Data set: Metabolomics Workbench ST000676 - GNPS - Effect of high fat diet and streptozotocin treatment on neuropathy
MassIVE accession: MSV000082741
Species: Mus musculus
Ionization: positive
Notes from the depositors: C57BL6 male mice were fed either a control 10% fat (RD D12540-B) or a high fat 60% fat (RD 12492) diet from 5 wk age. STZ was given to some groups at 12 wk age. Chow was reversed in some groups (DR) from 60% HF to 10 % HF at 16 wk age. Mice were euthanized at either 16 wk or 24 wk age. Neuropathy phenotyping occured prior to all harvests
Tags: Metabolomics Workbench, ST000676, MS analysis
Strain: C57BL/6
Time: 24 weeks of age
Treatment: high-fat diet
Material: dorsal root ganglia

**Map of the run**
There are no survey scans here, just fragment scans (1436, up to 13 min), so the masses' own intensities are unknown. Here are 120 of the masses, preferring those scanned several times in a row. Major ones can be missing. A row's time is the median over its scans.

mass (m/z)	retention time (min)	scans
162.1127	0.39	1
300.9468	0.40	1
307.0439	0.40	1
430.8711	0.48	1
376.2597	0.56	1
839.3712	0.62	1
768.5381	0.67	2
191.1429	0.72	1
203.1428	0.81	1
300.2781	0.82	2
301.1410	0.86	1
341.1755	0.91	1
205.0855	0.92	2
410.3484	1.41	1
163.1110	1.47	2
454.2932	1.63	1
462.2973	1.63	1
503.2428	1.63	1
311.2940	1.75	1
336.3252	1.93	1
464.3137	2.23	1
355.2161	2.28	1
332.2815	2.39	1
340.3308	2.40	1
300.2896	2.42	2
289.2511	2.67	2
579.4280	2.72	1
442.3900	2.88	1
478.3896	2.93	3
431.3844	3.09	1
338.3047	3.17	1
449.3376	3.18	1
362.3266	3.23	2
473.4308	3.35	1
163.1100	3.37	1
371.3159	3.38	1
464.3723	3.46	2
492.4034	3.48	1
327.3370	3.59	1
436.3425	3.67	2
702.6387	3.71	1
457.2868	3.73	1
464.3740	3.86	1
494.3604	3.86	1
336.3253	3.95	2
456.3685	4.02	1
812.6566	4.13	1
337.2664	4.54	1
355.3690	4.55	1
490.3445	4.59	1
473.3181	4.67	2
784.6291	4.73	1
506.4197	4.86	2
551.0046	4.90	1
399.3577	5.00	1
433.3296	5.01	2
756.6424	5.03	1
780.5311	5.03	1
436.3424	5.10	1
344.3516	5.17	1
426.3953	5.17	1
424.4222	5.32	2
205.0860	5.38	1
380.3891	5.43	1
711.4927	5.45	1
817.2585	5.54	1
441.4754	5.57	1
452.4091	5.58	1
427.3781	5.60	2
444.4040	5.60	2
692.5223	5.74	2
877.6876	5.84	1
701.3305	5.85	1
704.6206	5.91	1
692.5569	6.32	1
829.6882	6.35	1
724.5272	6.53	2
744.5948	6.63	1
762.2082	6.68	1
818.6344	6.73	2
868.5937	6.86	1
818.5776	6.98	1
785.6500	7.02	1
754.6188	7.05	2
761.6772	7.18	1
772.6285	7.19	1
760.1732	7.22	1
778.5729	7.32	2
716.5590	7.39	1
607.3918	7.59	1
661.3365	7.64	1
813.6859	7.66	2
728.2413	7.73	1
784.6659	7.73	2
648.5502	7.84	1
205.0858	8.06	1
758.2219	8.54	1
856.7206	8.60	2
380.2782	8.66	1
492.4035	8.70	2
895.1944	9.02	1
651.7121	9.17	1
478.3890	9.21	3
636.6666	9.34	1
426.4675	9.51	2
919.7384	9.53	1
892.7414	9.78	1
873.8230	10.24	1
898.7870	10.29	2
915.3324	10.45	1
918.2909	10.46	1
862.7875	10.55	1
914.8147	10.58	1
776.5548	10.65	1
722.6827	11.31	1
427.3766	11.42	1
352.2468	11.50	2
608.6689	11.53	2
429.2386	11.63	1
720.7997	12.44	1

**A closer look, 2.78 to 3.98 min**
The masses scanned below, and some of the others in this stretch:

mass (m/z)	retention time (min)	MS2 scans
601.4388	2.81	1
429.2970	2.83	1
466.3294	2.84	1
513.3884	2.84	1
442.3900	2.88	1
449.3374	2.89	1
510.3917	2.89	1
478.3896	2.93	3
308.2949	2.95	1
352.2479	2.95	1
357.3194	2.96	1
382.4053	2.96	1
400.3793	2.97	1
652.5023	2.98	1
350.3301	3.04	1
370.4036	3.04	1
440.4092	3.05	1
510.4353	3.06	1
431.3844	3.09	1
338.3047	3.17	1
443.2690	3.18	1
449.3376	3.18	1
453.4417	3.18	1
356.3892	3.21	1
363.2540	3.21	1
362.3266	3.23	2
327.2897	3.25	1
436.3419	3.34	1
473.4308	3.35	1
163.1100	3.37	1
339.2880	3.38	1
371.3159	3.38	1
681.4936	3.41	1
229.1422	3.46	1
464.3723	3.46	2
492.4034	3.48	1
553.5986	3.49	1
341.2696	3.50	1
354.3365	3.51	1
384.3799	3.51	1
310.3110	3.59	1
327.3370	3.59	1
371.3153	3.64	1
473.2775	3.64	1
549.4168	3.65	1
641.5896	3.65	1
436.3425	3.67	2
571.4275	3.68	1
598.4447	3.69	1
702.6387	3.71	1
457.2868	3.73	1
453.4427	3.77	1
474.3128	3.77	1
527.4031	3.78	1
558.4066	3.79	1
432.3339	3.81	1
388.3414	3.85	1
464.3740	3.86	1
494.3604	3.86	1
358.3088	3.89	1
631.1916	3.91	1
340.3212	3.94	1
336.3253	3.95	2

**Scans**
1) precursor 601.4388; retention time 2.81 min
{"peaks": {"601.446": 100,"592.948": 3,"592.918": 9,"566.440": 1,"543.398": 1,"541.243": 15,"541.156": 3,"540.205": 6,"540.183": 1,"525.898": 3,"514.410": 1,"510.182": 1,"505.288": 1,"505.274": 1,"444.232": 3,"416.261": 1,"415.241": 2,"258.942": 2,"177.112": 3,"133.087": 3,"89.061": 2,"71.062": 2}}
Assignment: By mass alone: 89.061 C4H9O2+. Formula: undetermined. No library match.

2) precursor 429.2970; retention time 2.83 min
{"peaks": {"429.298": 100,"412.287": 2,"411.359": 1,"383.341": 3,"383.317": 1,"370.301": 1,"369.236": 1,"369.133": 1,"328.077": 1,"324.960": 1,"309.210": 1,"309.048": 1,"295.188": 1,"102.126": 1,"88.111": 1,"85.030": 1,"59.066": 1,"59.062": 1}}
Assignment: Ion formula probably C25H42NaO4+. Another ion of the same compound would help confirm this.

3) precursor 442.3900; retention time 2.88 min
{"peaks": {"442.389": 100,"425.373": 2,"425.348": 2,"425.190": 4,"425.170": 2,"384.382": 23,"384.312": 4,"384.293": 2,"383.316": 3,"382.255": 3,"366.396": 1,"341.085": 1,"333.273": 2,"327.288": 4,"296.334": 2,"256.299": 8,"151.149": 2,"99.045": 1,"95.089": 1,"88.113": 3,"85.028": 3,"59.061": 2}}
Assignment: Ion C26H52NO4+, likely [M+H]+ of C26H51NO4; structure open. Likely class: Fatty Acyls.
Peaks: m/z 442.389 precursor; m/z 384.382 C24H50NO2+ (loss of C2H2O2); m/z 384.312 C22H42NO4+ (loss of C4H10); m/z 383.316 C23H43O4+ (loss of C3H9N); m/z 327.288 C20H39O3+ (loss of C6H13NO); m/z 256.299 C17H38N+ (loss of C9H14O4); m/z 151.149 C11H19+; m/z 88.113 C5H14N+; m/z 85.028 C4H5O2+

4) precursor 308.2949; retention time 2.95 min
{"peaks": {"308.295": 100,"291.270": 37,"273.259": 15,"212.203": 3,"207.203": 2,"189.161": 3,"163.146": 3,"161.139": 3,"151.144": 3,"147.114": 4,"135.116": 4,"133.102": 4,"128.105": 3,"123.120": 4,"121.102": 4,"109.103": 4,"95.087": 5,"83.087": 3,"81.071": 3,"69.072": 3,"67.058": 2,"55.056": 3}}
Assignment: The ion is C20H38NO+.
Peaks: m/z 308.295 precursor; m/z 291.270 C20H35O+ (loss of NH3); m/z 273.259 C20H33+ (loss of H2O + NH3); m/z 135.116 C10H15+ (loss of C10H23NO); m/z 133.102 C10H13+; m/z 121.102 C9H13+ (loss of C11H25NO); m/z 95.087 C7H11+; m/z 83.087 C6H11+; m/z 81.071 C6H9+

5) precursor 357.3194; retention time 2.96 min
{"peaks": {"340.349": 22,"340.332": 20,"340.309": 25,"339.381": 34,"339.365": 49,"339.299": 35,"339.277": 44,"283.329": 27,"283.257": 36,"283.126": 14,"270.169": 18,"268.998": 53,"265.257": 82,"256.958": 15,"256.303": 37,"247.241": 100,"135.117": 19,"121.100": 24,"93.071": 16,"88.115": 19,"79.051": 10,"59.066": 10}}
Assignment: By mass alone: 135.117 C10H15+. Formula: undetermined. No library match.

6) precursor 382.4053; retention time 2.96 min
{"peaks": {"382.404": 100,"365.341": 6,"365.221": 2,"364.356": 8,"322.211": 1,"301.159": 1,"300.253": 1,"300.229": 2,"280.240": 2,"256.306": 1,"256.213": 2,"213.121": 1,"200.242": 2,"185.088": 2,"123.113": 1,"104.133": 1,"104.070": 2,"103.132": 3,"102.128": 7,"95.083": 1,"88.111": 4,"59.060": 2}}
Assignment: By mass alone: 104.070 C4H10NO2+, 102.128 C6H16N+, 88.111 C5H14N+, 59.060 C2H7N2+. Formula: undetermined. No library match.

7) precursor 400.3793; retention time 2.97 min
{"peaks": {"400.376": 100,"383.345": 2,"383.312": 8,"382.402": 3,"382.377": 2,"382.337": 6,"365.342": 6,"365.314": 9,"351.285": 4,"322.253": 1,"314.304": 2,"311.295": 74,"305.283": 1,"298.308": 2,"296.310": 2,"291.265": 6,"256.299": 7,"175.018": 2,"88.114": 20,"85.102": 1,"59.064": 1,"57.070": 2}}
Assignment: Ion formula probably C24H50NO3+.
Peaks: m/z 400.376 precursor; m/z 365.342 C24H45O2+ (loss of H2O + NH3); m/z 311.295 C20H39O2+ (loss of C4H11NO); m/z 256.299 C17H38N+ (loss of C7H12O3)

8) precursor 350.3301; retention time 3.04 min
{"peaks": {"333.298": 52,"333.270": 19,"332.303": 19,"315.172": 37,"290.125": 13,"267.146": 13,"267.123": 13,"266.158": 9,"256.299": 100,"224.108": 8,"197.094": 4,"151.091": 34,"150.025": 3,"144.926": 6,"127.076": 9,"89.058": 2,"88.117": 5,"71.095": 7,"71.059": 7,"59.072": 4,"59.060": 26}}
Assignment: By mass alone: 127.076 C7H11O2+, 71.059 C3H7N2+, 59.060 C2H7N2+. Formula: undetermined. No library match.

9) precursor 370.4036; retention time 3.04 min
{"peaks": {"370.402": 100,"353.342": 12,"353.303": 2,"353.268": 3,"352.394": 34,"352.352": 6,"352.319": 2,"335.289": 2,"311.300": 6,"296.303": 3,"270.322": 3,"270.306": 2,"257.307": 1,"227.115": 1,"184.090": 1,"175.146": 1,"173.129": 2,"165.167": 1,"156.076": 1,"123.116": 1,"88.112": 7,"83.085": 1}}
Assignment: Ion C24H52NO+, likely [M+H]+ of C24H51NO; structure open.
Peaks: m/z 370.402 precursor; m/z 352.394 C24H50N+ (loss of H2O); m/z 123.116 C9H15+; m/z 88.112 C5H14N+; m/z 83.085 C6H11+

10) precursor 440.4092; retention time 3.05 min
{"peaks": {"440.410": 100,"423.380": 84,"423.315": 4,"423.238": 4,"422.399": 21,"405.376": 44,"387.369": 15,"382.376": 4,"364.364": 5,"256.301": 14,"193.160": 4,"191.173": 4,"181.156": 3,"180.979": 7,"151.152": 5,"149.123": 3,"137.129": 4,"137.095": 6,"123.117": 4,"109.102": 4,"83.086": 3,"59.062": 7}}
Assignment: The ion is C27H54NO3+.
Peaks: m/z 440.410 precursor; m/z 423.380 C27H51O3+ (loss of NH3); m/z 422.399 C27H52NO2+ (loss of H2O); m/z 256.301 C17H38N+ (loss of C10H16O3); m/z 193.160 C13H21O+; m/z 137.095 C9H13O+; m/z 123.117 C9H15+; m/z 109.102 C8H13+; m/z 83.086 C6H11+

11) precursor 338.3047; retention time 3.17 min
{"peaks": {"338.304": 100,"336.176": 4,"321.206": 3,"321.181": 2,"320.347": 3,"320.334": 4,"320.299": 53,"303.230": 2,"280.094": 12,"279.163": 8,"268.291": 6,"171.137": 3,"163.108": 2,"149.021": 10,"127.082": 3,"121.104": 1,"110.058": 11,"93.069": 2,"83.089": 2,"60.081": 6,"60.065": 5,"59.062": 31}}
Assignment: Ion formula probably C21H40NO2+.

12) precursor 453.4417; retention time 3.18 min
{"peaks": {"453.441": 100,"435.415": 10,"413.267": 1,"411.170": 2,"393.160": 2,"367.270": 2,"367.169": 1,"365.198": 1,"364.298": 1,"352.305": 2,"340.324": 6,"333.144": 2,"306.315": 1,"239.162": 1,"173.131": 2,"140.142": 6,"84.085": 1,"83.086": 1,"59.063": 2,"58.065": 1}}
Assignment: Ion formula probably C28H57N2O2+. A better scan would help confirm this.

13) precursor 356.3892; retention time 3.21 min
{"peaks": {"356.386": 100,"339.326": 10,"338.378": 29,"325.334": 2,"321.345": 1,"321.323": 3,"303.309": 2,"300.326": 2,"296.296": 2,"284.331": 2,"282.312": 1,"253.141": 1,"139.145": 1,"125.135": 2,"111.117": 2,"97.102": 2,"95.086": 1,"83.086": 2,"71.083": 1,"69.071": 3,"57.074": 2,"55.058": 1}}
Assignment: Ion C23H50NO+, likely [M+H]+ of C23H49NO; structure open.
Candidates for C23H49NO [M+H]+, with the chance of each: 0.07 23-aminotricosan-1-ol, NCCCCCCCCCCCCCCCCCCCCCCCO; 0.03 1-aminotricosan-2-ol, CCCCCCCCCCCCCCCCCCCCCC(O)CN; 0.90 other
Peaks: m/z 356.386 precursor; m/z 338.378 C23H48N+ (loss of H2O); m/z 300.326 C19H42NO+ (loss of C4H8); m/z 284.331 C19H42N+ (loss of C4H8O); m/z 111.117 C8H15+; m/z 97.102 C7H13+; m/z 83.086 C6H11+; m/z 69.071 C5H9+

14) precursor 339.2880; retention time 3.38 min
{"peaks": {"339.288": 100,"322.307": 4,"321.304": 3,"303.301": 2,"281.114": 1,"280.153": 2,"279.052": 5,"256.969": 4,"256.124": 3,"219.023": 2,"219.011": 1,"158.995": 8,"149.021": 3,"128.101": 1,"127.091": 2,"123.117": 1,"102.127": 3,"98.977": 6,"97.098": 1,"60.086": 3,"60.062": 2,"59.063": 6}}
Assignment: By mass alone: 123.117 C9H15+, 102.127 C6H16N+. Formula: undetermined. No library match.

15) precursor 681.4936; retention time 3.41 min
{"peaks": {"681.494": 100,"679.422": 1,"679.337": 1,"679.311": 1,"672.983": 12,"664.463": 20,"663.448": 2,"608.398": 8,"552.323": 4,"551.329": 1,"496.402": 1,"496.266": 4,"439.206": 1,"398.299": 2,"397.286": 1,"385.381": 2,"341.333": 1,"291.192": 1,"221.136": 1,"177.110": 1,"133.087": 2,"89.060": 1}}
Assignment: Precursor loses NH3 to 664.463. By mass alone: 89.060 C4H9O2+. Formula: undetermined. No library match.

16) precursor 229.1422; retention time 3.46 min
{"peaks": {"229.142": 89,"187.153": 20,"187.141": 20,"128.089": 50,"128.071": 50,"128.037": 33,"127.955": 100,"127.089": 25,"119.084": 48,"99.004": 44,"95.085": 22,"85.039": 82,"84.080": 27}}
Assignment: By mass alone: 84.080 C5H10N+. Formula: undetermined. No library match.

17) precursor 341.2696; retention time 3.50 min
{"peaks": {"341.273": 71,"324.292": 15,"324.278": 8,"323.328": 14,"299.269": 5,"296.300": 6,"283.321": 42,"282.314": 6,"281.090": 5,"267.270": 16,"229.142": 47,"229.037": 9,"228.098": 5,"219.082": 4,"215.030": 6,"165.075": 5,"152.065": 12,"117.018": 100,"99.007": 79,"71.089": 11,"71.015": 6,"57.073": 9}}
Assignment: Ion C20H37O4+, likely [M+H]+ of C20H36O4; structure open. Likely class: Fatty Acyls.
Peaks: m/z 267.270 C18H35O+ (loss of C2H2O3); m/z 229.142 C12H21O4+ (loss of C8H16); m/z 117.018 C4H5O4+; m/z 99.007 C4H3O3+

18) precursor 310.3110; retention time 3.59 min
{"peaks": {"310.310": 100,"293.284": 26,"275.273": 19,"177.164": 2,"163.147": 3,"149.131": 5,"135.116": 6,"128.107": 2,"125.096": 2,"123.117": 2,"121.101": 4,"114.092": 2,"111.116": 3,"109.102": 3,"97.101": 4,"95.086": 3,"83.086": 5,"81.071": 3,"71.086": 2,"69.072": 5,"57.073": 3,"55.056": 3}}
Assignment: The ion is C20H40NO+.
Peaks: m/z 310.310 precursor; m/z 293.284 C20H37O+ (loss of NH3); m/z 275.273 C20H35+ (loss of H2O + NH3); m/z 163.147 C12H19+; m/z 149.131 C11H17+; m/z 135.116 C10H15+; m/z 128.107 C7H14NO+ (loss of C13H26); m/z 125.096 C8H13O+ (loss of C12H27N); m/z 123.117 C9H15+ (loss of C11H25NO); m/z 121.101 C9H13+; m/z 114.092 C6H12NO+ (loss of C14H28); m/z 111.116 C8H15+ (loss of C12H25NO); m/z 109.102 C8H13+; m/z 97.101 C7H13+; m/z 95.086 C7H11+; m/z 83.086 C6H11+; m/z 81.071 C6H9+; m/z 71.086 C5H11+

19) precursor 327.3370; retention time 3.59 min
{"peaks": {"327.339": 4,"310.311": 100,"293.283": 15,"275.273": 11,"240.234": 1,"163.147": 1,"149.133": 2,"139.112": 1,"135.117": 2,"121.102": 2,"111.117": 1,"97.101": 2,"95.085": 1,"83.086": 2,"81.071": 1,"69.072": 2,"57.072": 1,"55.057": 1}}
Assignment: Ion C20H43N2O+, likely [M+H]+ of C20H42N2O; structure open.
Peaks: m/z 327.339 precursor; m/z 310.311 C20H40NO+ (loss of NH3)

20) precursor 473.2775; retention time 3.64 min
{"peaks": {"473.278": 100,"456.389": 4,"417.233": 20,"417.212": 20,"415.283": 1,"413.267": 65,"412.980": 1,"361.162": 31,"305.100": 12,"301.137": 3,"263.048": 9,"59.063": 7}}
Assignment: Ion formula probably C28H42O4P+. A better scan would help confirm this.

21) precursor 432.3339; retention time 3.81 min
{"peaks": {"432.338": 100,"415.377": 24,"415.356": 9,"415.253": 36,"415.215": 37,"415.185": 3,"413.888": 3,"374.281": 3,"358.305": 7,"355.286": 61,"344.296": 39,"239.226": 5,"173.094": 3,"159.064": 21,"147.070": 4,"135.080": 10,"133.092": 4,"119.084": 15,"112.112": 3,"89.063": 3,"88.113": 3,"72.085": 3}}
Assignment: Ion formula probably C23H46NO6+. This spectrum alone may not be enough to confirm it.

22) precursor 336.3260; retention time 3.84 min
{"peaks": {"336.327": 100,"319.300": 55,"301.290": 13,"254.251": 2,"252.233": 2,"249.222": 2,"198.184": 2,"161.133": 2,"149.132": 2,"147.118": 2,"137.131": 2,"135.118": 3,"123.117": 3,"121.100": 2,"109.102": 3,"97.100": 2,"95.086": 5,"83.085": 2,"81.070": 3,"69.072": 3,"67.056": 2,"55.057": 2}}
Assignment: The ion is C22H42NO+.
Peaks: m/z 336.327 precursor; m/z 319.300 C22H39O+ (loss of NH3); m/z 301.290 C22H37+ (loss of H2O + NH3); m/z 123.117 C9H15+; m/z 121.100 C9H13+; m/z 109.102 C8H13+; m/z 97.100 C7H13+; m/z 95.086 C7H11+; m/z 81.070 C6H9+

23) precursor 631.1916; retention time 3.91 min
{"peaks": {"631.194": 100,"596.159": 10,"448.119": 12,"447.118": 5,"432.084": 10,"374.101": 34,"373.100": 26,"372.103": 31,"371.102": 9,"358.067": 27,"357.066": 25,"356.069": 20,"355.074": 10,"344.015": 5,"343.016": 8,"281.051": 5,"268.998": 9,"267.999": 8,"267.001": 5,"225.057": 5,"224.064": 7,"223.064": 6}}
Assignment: Tentative formulas, best first: C33H31N2O11+ 0.13. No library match.

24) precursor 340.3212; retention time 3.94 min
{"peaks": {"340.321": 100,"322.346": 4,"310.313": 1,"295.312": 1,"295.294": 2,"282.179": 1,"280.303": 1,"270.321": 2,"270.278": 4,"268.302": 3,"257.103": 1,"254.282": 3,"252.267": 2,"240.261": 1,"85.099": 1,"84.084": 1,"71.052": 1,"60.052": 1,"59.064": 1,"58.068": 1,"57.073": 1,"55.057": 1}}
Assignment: Ion formula probably C21H42NO2+.

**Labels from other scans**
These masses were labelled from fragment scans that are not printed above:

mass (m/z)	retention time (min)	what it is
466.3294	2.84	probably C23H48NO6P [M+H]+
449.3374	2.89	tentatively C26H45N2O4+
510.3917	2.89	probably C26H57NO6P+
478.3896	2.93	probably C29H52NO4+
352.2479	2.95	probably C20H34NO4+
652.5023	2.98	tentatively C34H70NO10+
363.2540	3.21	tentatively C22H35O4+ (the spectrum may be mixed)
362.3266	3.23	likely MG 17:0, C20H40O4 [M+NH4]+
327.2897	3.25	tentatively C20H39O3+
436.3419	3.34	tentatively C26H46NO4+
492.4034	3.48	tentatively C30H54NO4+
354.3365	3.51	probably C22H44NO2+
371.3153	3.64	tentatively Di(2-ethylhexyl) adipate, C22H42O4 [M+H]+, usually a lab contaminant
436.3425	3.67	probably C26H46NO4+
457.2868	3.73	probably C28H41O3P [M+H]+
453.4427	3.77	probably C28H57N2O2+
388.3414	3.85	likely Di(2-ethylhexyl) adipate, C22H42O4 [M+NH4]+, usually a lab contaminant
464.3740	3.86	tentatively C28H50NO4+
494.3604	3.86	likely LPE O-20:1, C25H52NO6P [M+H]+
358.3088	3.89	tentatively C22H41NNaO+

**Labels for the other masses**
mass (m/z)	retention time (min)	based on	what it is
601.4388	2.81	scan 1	not assigned
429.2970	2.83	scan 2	tentatively C25H42NaO4+
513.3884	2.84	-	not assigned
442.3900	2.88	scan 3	probably C26H51NO4 [M+H]+
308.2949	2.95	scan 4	C20H38NO+
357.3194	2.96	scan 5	not assigned
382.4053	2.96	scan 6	not assigned
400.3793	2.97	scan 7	tentatively C24H50NO3+
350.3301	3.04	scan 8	not assigned
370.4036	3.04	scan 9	probably C24H51NO [M+H]+
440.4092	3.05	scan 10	C27H54NO3+
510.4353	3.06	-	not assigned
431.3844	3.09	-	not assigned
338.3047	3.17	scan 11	tentatively C21H40NO2+
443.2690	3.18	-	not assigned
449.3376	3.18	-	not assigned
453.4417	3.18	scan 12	tentatively C28H57N2O2+
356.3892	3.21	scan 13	probably C23H49NO [M+H]+
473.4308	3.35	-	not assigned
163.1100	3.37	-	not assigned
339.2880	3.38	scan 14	not assigned
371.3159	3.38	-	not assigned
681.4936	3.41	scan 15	not assigned
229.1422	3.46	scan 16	not assigned
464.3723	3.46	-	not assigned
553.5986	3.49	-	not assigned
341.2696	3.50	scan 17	probably C20H36O4 [M+H]+
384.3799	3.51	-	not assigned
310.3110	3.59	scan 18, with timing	probably [M+H-NH3]+ of the molecule that gives 327.3370 (C20H42N2O)
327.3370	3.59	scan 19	probably C20H42N2O [M+H]+
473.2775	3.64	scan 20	tentatively C28H42O4P+
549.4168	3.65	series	likely an ethoxylated polymer, one of a series 44.026 Da apart in neutral mass
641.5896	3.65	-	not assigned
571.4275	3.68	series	likely an ethoxylated polymer, one of a series 44.026 Da apart in neutral mass
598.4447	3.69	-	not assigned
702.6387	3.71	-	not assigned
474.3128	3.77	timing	probably [M+NH4]+ of the molecule that gives 457.2868 (C28H41O3P)
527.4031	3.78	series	likely an ethoxylated polymer, one of a series 44.026 Da apart in neutral mass
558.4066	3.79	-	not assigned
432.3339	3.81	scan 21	tentatively C23H46NO6+
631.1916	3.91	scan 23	not assigned
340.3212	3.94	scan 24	tentatively C21H42NO2+
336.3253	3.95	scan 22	C22H42NO+

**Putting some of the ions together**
- At 3.59 min, 2 masses probably come from one molecule, C20H42N2O: 327.3370 [M+H]+ and 310.3110 [M+H-NH3]+.
- At 3.73 min, 2 masses probably come from one molecule, C28H41O3P: 457.2868 [M+H]+ and 474.3128 [M+NH4]+.